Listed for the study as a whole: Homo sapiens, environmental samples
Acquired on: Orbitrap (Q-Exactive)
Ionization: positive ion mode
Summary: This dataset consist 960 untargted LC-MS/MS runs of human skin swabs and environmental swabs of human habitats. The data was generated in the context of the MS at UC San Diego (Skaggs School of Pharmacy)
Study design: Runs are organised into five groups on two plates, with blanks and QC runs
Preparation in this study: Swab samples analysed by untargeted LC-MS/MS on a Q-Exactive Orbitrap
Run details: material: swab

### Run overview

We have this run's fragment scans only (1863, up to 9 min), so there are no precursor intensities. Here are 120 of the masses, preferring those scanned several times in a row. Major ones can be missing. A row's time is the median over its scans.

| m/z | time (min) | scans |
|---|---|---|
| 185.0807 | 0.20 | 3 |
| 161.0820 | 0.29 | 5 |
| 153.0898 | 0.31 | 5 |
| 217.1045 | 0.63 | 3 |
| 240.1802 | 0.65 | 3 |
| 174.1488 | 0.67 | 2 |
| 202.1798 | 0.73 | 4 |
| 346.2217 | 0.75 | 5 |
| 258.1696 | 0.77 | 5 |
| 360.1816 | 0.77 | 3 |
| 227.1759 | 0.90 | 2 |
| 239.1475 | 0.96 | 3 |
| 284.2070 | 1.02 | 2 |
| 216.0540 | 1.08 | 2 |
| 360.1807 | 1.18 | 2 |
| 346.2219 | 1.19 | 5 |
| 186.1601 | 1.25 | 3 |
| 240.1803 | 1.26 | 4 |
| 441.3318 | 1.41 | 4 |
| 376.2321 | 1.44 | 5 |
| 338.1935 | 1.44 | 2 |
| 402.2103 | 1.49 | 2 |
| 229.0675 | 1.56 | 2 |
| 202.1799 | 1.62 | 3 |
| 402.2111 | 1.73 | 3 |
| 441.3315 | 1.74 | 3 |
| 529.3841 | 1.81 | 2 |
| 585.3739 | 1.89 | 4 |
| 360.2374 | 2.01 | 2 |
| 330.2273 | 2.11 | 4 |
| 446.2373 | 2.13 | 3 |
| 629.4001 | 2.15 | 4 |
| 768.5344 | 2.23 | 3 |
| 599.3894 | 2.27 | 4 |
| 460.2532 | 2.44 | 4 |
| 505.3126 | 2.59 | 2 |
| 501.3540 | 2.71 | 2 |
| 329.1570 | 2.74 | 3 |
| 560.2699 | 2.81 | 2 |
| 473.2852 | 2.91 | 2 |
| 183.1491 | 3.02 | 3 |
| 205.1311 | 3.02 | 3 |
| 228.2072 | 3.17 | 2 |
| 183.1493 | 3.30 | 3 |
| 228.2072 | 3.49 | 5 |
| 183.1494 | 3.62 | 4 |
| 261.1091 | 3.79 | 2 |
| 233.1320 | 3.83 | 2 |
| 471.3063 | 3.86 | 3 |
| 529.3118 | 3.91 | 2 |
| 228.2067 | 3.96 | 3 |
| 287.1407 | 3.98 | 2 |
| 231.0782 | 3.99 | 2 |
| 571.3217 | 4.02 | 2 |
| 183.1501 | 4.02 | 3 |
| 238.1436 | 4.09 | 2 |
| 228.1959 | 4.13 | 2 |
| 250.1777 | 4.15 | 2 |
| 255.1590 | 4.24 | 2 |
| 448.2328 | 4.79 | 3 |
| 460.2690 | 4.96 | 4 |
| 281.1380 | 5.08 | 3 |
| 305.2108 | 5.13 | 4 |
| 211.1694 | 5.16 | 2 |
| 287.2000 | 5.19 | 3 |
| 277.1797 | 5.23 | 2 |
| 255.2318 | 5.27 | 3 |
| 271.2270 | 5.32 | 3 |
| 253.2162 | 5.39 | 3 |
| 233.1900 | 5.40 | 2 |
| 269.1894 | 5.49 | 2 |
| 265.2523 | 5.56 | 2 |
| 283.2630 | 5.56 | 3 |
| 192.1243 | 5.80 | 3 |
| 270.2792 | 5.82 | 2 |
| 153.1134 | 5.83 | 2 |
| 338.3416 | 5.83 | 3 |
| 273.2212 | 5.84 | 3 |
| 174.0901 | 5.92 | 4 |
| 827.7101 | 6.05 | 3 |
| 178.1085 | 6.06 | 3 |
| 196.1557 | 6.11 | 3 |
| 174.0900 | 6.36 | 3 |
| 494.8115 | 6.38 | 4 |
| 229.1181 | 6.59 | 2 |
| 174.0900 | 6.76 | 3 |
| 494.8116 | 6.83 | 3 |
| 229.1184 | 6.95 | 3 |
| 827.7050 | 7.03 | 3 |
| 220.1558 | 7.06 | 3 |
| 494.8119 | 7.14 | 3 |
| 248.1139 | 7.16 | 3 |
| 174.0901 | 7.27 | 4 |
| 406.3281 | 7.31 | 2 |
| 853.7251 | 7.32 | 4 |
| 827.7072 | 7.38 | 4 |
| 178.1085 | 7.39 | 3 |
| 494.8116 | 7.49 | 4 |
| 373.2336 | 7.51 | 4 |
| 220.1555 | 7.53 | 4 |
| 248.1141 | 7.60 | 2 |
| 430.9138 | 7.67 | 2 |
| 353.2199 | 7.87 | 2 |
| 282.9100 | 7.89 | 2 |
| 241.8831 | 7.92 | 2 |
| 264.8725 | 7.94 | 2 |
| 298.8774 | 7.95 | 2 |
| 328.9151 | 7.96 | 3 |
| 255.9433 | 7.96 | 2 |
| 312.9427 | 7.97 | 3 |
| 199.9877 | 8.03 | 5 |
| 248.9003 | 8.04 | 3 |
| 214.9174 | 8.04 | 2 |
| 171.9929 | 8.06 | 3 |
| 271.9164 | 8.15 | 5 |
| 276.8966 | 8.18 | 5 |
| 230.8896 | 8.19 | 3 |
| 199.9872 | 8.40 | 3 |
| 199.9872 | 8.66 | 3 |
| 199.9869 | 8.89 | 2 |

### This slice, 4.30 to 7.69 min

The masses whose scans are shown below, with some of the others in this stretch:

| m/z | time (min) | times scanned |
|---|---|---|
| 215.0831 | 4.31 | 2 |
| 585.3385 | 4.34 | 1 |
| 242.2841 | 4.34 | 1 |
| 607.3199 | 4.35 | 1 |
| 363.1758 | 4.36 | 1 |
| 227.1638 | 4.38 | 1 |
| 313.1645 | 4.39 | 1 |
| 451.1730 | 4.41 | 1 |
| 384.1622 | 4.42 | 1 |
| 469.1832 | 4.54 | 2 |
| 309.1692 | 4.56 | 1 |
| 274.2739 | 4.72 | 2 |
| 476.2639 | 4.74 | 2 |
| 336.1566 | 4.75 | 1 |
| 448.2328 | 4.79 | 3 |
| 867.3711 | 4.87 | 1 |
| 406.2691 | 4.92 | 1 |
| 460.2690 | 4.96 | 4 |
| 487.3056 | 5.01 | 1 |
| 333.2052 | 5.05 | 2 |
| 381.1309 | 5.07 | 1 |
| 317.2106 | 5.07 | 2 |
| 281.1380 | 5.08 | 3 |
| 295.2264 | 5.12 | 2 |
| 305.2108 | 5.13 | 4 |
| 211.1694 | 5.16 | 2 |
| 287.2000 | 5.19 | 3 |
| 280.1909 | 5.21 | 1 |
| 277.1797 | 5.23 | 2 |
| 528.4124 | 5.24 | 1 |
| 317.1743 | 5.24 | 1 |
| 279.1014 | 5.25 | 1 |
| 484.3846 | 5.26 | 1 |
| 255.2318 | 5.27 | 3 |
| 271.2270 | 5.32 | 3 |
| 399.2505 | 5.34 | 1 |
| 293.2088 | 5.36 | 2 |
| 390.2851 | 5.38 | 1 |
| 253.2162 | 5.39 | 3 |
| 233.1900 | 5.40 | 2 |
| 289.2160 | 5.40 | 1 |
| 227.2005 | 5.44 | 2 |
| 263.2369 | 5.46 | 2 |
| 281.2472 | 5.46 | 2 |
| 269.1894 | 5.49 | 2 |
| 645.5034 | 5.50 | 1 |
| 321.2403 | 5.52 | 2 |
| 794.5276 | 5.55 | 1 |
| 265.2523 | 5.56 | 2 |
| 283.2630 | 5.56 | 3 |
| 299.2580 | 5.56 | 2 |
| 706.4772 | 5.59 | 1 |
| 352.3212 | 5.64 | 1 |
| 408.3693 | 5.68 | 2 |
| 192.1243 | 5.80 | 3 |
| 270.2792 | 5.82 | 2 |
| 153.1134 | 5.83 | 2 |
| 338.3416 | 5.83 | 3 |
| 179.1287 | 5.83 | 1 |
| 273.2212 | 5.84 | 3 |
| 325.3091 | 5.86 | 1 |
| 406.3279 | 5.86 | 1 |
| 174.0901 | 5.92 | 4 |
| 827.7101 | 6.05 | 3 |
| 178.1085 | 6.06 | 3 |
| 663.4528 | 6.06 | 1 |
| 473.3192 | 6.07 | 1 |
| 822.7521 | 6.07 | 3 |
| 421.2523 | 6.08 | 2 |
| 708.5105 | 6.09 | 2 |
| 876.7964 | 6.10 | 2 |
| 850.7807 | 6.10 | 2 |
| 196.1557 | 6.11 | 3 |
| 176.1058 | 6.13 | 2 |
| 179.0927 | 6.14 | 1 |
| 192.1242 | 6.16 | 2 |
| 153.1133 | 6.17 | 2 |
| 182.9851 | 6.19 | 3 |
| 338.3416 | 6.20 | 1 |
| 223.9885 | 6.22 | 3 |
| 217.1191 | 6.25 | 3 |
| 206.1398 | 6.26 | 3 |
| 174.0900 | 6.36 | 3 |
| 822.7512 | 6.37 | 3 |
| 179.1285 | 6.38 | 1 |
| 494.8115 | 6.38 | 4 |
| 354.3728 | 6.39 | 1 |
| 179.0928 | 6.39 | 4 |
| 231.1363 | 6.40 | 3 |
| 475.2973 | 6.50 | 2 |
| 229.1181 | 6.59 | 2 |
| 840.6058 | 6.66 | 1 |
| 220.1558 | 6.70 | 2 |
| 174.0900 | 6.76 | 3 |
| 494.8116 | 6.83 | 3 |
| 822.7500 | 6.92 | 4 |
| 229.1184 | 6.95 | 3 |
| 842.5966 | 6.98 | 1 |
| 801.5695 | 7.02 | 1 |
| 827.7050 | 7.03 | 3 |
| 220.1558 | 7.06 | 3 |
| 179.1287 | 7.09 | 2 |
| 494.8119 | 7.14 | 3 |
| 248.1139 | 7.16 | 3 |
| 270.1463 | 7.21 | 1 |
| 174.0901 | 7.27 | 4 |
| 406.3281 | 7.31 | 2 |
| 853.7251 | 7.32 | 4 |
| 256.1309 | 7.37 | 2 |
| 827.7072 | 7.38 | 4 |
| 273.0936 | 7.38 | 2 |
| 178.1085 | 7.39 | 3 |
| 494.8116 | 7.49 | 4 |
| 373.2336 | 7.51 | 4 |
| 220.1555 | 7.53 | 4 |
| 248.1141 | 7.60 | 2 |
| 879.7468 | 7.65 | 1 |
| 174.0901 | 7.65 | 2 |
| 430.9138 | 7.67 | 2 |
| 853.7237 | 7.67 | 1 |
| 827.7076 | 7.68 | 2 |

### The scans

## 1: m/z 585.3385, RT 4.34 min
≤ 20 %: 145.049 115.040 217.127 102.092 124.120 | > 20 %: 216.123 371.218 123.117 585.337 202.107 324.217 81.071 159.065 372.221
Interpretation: Best ion formula, uncertain: C29H49N2O10+. Confidence 0.58.

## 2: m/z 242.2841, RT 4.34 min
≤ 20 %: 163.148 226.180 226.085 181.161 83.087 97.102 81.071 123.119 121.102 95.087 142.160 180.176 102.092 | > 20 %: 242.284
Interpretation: Best ion formula, uncertain: C16H36N+.

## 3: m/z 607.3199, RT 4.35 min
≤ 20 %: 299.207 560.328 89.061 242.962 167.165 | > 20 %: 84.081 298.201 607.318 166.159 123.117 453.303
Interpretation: By mass alone: 123.117 C9H15+, 84.081 C5H10N+. No confident formula. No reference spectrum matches.

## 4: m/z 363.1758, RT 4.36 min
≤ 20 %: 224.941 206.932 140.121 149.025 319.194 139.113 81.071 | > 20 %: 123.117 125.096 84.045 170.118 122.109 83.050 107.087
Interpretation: By mass alone: 170.118 C9H16NO2+, 125.096 C8H13O+, 123.117 C9H15+, 84.045 C4H6NO+, 83.050 C5H7O+. Tentative formulas, best first: C15H27N2O8+ 0.27. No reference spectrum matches.

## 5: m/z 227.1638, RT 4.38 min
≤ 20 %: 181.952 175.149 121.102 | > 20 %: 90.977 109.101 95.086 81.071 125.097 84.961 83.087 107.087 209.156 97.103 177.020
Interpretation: Composition C13H23O3+; not identified further.

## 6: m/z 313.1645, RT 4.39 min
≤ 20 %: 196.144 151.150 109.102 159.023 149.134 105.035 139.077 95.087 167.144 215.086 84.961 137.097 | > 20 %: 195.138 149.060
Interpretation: Peaks explained: 195.138 C12H19O2+, 149.060 C9H9O2+, 109.102 C8H13+, 105.035 C7H5O+. Ion C16H25O6+, likely [M+H]+ of C16H24O6; structure open. Confidence 0.83.

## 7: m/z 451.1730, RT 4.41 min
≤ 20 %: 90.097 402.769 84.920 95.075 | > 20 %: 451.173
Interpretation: Best ion formula, uncertain: C24H28NaO7+. A better scan would help confirm this.

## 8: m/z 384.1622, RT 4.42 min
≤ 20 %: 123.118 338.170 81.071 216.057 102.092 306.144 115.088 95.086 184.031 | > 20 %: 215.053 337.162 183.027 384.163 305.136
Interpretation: Ion C16H27NNaO8+, likely [M+Na]+ of C16H27NO8; structure open. Confidence 0.73.

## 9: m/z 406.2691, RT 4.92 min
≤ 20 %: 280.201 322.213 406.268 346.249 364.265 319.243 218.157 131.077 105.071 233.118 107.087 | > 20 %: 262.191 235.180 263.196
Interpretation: Neutral losses: C2H4O2 to 346.249. Fragment formulas: 346.249 C20H32N3O2+, 322.213 C17H28N3O3+, 235.180 C14H23N2O+. Composition C22H36N3O4+; not identified further.

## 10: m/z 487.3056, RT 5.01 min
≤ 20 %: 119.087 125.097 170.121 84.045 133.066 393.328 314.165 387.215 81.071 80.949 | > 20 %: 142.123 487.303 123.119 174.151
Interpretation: By mass alone: 142.123 C8H16NO+, 84.045 C4H6NO+. No confident formula. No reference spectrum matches.

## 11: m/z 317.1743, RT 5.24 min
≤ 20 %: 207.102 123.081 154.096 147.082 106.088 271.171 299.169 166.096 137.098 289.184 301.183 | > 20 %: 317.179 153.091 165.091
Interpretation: Neutral losses: CH2O2 to 271.171. By mass alone: 123.081 C8H11O+. No confident formula. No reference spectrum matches.

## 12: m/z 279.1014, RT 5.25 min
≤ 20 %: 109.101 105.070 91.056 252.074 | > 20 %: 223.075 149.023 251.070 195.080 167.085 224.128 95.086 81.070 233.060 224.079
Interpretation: Neutral losses: C2H4 to 251.070, C2H6O to 233.060. Ion C18H15O3+, likely [M+H]+ of C18H14O3; structure open. Confidence 0.80.
Possible structures for C18H14O3 [M+H]+ (probability):
2-ethoxy-3-phenylnaphthalene-1,4-dione, CCOC1=C(c2ccccc2)C(=O)c2ccccc2C1=O, p=0.35
2-ethoxy-6-phenylnaphthalene-1,4-dione, CCOC1=CC(=O)c2cc(-c3ccccc3)ccc2C1=O, p=0.05
not listed, p=0.60

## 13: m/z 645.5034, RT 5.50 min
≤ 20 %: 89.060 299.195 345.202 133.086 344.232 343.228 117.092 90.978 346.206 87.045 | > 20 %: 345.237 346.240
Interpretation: By mass alone: 133.086 C6H13O3+, 89.060 C4H9O2+. No confident formula. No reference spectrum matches.

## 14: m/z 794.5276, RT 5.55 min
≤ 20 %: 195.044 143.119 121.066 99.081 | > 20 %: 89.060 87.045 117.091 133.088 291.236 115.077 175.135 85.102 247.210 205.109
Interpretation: Ion C40H76NO14+, likely [M+NH4]+ of C40H72O14; structure open. A better scan would help confirm this. Confidence 0.85.
Possible structures for C40H72O14 [M+NH4]+ (probability):
CCCCCCCCCc1ccc(OCCOCCOCCOCCOCCOCCOCCOCCOCCOCCOCCOCCC(=O)O)cc1, p=0.40
CCCCCCCCCc1ccc(OCCOCCOCCOCCOCCOCCOCCOCCOCCOCCOCCOCC(=O)OC)cc1, p=0.07
CCCCCCCCc1ccc(OCCOCCOCCOCCOCCOCCOCCOCCOCCOCCOCCOCCC(=O)OC)cc1, p=0.05
not listed, p=0.48

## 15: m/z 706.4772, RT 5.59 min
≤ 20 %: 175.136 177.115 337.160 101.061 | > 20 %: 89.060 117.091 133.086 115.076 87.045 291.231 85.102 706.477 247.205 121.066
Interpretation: By mass alone: 133.086 C6H13O3+, 117.091 C6H13O2+, 115.076 C6H11O2+, 89.060 C4H9O2+, 87.045 C4H7O2+. No confident formula. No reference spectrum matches.

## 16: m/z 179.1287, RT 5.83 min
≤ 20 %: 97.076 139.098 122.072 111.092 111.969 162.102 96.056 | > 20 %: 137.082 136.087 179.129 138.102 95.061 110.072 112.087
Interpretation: Neutral losses: C3H6 to 137.082. Best ion formula, uncertain: C9H15N4+. This ion alone may not settle the call. Confidence 0.63.

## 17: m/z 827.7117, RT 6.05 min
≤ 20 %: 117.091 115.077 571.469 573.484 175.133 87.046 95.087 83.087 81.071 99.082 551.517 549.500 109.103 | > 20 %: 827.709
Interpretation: Best ion formula, uncertain: C51H96NaO6+. This ion alone may not settle the call.

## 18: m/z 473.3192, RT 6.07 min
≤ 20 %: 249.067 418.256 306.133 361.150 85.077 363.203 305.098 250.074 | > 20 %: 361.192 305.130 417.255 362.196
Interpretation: Ion C29H46O3P+, likely [M+H]+ of C29H45O3P; structure open.

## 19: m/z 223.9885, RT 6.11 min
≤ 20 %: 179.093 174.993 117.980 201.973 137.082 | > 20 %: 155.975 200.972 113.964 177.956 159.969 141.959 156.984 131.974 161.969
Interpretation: Reads as inorganic or metal-containing ion. Confidence 0.80.

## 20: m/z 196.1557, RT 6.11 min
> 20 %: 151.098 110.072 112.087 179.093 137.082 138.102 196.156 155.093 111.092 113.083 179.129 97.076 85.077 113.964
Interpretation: Neutral losses: NH3 to 179.129, C2H7N to 151.098, C3H9N to 137.082. Best ion formula, uncertain: C9H18N5+. Confidence 0.88.

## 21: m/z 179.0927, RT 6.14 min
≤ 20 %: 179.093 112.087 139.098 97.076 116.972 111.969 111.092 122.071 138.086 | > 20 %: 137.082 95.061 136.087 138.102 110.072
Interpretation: Neutral losses: C2H2O to 137.082, HNCO to 136.087. Fragment formulas: 137.082 C6H9N4+, 136.087 C7H10N3+, 95.061 C5H7N2+. Ion C8H11N4O+, likely [M+H]+ of C8H10N4O; structure open. Confidence 0.83.

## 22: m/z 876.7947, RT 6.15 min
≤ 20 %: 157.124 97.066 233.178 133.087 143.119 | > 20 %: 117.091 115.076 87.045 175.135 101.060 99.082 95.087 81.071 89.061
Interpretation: Best ion formula, uncertain: C55H104NO6+. What was isolated is the M+2 isotope of that ion. Confidence 0.51.

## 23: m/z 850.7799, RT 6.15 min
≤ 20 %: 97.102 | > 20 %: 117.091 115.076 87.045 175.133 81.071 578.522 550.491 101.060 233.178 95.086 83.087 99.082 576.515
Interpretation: Best ion formula, uncertain: C53H102NO6+. What was isolated is the M+2 isotope of that ion. Confidence 0.52.

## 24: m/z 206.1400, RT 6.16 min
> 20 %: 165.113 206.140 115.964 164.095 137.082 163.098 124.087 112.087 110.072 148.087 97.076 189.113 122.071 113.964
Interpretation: Neutral losses: NH3 to 189.113. Fragment formulas: 165.113 C8H13N4+, 163.098 C8H11N4+, 137.082 C6H9N4+, 124.087 C6H10N3+. Best ion formula, uncertain: C10H16N5+. Confidence 0.68.

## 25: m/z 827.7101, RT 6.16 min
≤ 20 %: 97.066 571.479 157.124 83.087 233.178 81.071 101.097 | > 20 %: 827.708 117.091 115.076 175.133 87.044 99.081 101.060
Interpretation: Best ion formula, uncertain: C51H96NaO6+. This spectrum alone may not be enough to confirm it. Confidence 0.66.

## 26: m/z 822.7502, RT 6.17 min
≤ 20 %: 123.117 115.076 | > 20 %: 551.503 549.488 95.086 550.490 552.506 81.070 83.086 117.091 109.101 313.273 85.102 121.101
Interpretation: Composition C51H100NO6+; not identified further. Confidence 1.00. Likely class: Glycerolipids.

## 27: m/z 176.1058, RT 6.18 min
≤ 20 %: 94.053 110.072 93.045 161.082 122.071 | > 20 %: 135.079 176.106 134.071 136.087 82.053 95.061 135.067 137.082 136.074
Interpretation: By mass alone: 135.067 C6H7N4+, 134.071 C7H8N3+, 122.071 C6H8N3+, 110.072 C5H8N3+. No confident formula. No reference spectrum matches.

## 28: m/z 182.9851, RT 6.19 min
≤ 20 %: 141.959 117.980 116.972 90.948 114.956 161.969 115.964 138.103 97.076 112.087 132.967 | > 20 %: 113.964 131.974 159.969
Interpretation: Reads as inorganic or metal-containing ion. Confidence 0.80.

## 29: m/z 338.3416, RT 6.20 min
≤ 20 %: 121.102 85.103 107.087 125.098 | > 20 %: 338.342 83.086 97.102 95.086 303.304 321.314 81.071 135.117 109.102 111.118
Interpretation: Composition C22H44NO+; not identified further. A better scan would help confirm this. Confidence 0.96.

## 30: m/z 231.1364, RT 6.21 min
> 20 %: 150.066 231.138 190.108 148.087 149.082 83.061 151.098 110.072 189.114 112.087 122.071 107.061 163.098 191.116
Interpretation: By mass alone: 151.098 C7H11N4+, 122.071 C6H8N3+, 112.087 C5H10N3+, 110.072 C5H8N3+, 83.061 C4H7N2+. No confident formula. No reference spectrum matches.

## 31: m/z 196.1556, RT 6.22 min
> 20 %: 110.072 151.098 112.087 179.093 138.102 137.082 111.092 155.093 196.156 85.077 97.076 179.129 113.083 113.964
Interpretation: Neutral losses: NH3 to 179.129, C2H7N to 151.098, C3H9N to 137.082. Best ion formula, uncertain: C9H18N5+. Confidence 0.88.

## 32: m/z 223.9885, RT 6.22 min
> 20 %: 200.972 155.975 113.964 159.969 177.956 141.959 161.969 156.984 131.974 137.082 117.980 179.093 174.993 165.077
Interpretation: Reads as inorganic or metal-containing ion. Confidence 0.80.

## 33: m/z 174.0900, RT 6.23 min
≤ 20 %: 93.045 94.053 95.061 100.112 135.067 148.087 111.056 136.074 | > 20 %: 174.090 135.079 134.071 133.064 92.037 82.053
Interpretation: By mass alone: 135.067 C6H7N4+, 134.071 C7H8N3+, 95.061 C5H7N2+. No confident formula. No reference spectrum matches.

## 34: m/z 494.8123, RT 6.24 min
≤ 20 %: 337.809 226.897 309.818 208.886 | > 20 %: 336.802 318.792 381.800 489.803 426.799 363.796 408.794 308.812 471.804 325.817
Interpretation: Reads as inorganic or metal-containing ion. Confidence 0.80.

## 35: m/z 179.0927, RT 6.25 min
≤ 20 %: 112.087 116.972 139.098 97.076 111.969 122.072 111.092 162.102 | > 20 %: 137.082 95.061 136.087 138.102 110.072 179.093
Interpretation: Neutral losses: C2H2O to 137.082, HNCO to 136.087. Assigned product ions: 137.082 C6H9N4+, 136.087 C7H10N3+, 95.061 C5H7N2+. Ion C8H11N4O+, likely [M+H]+ of C8H10N4O; structure open. Confidence 0.83.

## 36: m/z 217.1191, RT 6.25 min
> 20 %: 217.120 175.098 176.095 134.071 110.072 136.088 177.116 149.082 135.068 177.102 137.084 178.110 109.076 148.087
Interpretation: Best ion formula, uncertain: C10H13N6+. A better scan would help confirm this. Confidence 0.80.

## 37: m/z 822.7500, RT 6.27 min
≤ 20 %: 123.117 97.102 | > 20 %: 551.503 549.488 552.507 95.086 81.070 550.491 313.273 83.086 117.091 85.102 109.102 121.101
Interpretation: Composition C51H100NO6+; not identified further. Confidence 1.00. Likely class: Glycerolipids.

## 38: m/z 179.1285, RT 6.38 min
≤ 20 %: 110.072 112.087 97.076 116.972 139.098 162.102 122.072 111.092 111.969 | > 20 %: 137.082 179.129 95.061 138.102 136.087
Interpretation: Neutral losses: C3H6 to 137.082. Ion C9H15N4+, likely [M+H]+ of C9H14N4; structure open. Confidence 0.70.

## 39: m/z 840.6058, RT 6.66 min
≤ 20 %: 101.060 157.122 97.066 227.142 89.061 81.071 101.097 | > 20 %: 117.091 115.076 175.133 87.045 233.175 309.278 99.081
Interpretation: By mass alone: 117.091 C6H13O2+, 115.076 C6H11O2+, 101.060 C5H9O2+, 99.081 C6H11O+, 87.045 C4H7O2+. No confident formula. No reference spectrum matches.

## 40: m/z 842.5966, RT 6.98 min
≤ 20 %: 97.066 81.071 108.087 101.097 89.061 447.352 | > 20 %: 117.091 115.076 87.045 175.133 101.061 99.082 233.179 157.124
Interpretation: By mass alone: 117.091 C6H13O2+, 115.076 C6H11O2+. No confident formula. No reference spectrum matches.

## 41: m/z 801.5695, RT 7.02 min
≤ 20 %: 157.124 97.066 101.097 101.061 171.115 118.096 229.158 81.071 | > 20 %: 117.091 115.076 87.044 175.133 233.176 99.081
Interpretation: By mass alone: 117.091 C6H13O2+, 115.076 C6H11O2+, 99.081 C6H11O+, 87.044 C4H7O2+. No confident formula. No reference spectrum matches.

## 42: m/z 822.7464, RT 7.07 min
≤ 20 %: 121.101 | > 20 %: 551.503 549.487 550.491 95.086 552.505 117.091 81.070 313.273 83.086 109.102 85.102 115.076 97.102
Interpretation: Best ion formula, uncertain: C51H98NO6+. What was isolated is the M+2 isotope of that ion. Confidence 0.77.

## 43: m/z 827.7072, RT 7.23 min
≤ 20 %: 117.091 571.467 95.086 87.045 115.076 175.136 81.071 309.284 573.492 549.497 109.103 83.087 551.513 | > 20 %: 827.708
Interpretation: Best ion formula, uncertain: C51H96NaO6+. This ion alone may not settle the call.

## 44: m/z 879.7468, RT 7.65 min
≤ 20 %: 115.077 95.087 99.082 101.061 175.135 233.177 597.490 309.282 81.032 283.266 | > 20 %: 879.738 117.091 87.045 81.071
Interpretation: By mass alone: 117.091 C6H13O2+, 87.045 C4H7O2+. No confident formula. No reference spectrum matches.

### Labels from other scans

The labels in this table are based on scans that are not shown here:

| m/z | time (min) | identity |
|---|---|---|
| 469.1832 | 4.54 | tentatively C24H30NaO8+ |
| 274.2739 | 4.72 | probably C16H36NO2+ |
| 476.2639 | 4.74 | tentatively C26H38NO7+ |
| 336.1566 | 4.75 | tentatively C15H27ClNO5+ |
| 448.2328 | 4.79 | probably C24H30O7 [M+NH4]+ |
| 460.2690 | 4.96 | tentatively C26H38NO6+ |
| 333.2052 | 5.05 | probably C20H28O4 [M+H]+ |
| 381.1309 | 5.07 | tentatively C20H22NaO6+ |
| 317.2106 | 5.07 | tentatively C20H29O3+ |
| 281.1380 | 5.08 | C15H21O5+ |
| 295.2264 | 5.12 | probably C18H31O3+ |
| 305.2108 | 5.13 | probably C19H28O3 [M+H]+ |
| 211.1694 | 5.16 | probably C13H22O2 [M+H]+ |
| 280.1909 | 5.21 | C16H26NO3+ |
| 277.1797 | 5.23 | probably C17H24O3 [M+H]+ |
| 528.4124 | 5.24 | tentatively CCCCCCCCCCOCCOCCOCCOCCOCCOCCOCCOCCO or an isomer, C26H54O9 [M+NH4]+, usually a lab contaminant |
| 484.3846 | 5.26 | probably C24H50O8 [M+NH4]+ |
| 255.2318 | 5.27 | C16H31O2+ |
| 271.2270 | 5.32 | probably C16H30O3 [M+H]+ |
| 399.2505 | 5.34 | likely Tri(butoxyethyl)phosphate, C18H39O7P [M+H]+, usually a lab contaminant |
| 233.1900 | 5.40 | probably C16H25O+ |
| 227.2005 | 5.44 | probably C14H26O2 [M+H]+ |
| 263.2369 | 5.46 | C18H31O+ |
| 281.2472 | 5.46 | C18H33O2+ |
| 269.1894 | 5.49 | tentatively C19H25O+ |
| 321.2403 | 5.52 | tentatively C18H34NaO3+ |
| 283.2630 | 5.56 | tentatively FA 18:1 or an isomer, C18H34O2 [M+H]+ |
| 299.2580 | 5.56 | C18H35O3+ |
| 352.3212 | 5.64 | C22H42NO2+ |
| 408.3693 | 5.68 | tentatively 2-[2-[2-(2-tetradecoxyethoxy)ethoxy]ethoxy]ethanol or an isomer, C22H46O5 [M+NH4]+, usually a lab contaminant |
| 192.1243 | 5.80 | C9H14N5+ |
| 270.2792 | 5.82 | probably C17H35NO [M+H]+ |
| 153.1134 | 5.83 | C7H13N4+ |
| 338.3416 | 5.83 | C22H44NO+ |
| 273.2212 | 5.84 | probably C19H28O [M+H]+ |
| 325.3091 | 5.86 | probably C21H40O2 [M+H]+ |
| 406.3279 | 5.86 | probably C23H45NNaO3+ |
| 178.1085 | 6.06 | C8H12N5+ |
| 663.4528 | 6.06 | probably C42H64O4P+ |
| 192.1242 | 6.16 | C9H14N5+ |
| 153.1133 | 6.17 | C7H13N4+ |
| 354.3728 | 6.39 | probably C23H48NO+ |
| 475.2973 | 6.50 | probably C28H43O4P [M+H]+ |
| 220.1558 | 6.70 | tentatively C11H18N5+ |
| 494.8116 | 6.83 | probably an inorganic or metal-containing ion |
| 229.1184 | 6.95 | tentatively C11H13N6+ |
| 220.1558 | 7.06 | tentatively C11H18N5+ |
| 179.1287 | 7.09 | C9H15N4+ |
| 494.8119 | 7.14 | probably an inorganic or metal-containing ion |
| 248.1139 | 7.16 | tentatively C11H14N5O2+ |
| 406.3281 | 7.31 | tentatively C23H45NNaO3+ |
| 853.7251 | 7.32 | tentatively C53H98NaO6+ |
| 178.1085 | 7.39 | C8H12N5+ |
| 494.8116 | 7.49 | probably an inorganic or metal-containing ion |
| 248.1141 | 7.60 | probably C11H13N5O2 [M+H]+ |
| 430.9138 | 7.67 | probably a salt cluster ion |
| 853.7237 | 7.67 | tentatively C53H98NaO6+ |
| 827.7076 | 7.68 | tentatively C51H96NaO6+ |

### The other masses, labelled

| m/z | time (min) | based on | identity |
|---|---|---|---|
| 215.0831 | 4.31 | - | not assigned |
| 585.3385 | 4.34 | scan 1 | tentatively C29H49N2O10+ |
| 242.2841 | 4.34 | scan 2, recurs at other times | tentatively C16H36N+ (perhaps background, or a peak's tail) |
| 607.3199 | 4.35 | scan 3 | not assigned |
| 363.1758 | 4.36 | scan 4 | not assigned |
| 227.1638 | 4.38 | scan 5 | probably C13H23O3+ |
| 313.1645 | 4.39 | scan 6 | probably C16H24O6 [M+H]+ |
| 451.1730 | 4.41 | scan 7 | tentatively C24H28NaO7+ |
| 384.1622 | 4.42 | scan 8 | probably C16H27NO8 [M+Na]+ |
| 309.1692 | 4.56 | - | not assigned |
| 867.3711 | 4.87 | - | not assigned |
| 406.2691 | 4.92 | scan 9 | probably C22H36N3O4+ |
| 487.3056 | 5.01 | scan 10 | not assigned |
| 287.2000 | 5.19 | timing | probably [M+H-H2O]+ of the molecule that gives 305.2108 (C19H28O3) |
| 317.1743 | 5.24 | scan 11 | not assigned |
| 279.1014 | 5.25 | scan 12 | probably C18H14O3 [M+H]+ |
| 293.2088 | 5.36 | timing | probably [M+Na]+ of the molecule that gives 271.2270 (C16H30O3) |
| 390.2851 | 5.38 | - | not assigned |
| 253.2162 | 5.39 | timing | probably [M+H-H2O]+ of the molecule that gives 271.2270 (C16H30O3) |
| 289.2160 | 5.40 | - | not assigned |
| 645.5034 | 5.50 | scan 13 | not assigned |
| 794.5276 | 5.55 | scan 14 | probably C40H72O14 [M+NH4]+ |
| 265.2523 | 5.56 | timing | probably [M+H-H2O]+ of the molecule that gives 283.2630 (tentatively FA 18:1 or an isomer) |
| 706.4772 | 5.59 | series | probably an ethoxylated polymer, one of a series 44.026 Da apart in neutral mass |
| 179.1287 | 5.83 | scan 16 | tentatively C9H15N4+ |
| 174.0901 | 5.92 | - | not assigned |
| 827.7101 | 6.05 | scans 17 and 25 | tentatively C51H96NaO6+ |
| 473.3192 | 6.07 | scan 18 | probably C29H45O3P [M+H]+ |
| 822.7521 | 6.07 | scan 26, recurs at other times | C51H100NO6+ (perhaps background, or a peak's tail) |
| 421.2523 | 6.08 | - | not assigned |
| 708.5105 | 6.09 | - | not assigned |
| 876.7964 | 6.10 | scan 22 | perhaps an isotope peak of C55H104NO6+ |
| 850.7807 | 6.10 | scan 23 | perhaps an isotope peak of C53H102NO6+ |
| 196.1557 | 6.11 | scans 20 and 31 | tentatively C9H18N5+ |
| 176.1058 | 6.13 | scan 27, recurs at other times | not assigned (perhaps background, or a peak's tail) |
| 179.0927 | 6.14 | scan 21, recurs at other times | probably C8H10N4O [M+H]+ (perhaps background, or a peak's tail) |
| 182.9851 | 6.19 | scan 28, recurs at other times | probably an inorganic or metal-containing ion (perhaps background, or a peak's tail) |
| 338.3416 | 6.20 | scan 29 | probably C22H44NO+ |
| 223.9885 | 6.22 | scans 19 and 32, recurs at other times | probably an inorganic or metal-containing ion (perhaps background, or a peak's tail) |
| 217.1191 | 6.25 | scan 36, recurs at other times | tentatively C10H13N6+ (perhaps background, or a peak's tail) |
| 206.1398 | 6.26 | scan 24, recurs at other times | tentatively C10H16N5+ (perhaps background, or a peak's tail) |
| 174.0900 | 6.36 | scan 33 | not assigned |
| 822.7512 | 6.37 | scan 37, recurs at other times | C51H100NO6+ (perhaps background, or a peak's tail) |
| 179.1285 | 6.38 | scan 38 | probably C9H14N4 [M+H]+ |
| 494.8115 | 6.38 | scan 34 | probably an inorganic or metal-containing ion |
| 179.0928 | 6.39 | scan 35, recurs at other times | probably C8H10N4O [M+H]+ (perhaps background, or a peak's tail) |
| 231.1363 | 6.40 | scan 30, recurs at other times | not assigned (perhaps background, or a peak's tail) |
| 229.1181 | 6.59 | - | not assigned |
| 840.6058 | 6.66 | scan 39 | not assigned |
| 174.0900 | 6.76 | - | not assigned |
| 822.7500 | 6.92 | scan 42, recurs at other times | perhaps an isotope peak of C51H98NO6+ (perhaps background, or a peak's tail) |
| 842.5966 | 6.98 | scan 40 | not assigned |
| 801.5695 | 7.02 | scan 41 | not assigned |
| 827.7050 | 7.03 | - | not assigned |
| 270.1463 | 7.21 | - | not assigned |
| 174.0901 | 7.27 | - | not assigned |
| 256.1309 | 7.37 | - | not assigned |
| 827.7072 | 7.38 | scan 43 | tentatively C51H96NaO6+ |
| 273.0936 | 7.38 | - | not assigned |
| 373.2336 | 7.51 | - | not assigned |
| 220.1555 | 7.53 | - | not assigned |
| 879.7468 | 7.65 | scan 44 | not assigned |
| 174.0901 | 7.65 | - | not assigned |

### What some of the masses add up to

- At 5.13 min, 2 masses probably come from one molecule, C19H28O3: 305.2108 [M+H]+ and 287.2000 [M+H-H2O]+.
- At 5.32 min, 3 masses probably come from one molecule, C16H30O3: 271.2270 [M+H]+, 293.2088 [M+Na]+ and 253.2162 [M+H-H2O]+.
- At 5.56 min, 2 masses probably come from one molecule, tentatively FA 18:1 or an isomer (C18H34O2): 283.2630 [M+H]+ and 265.2523 [M+H-H2O]+.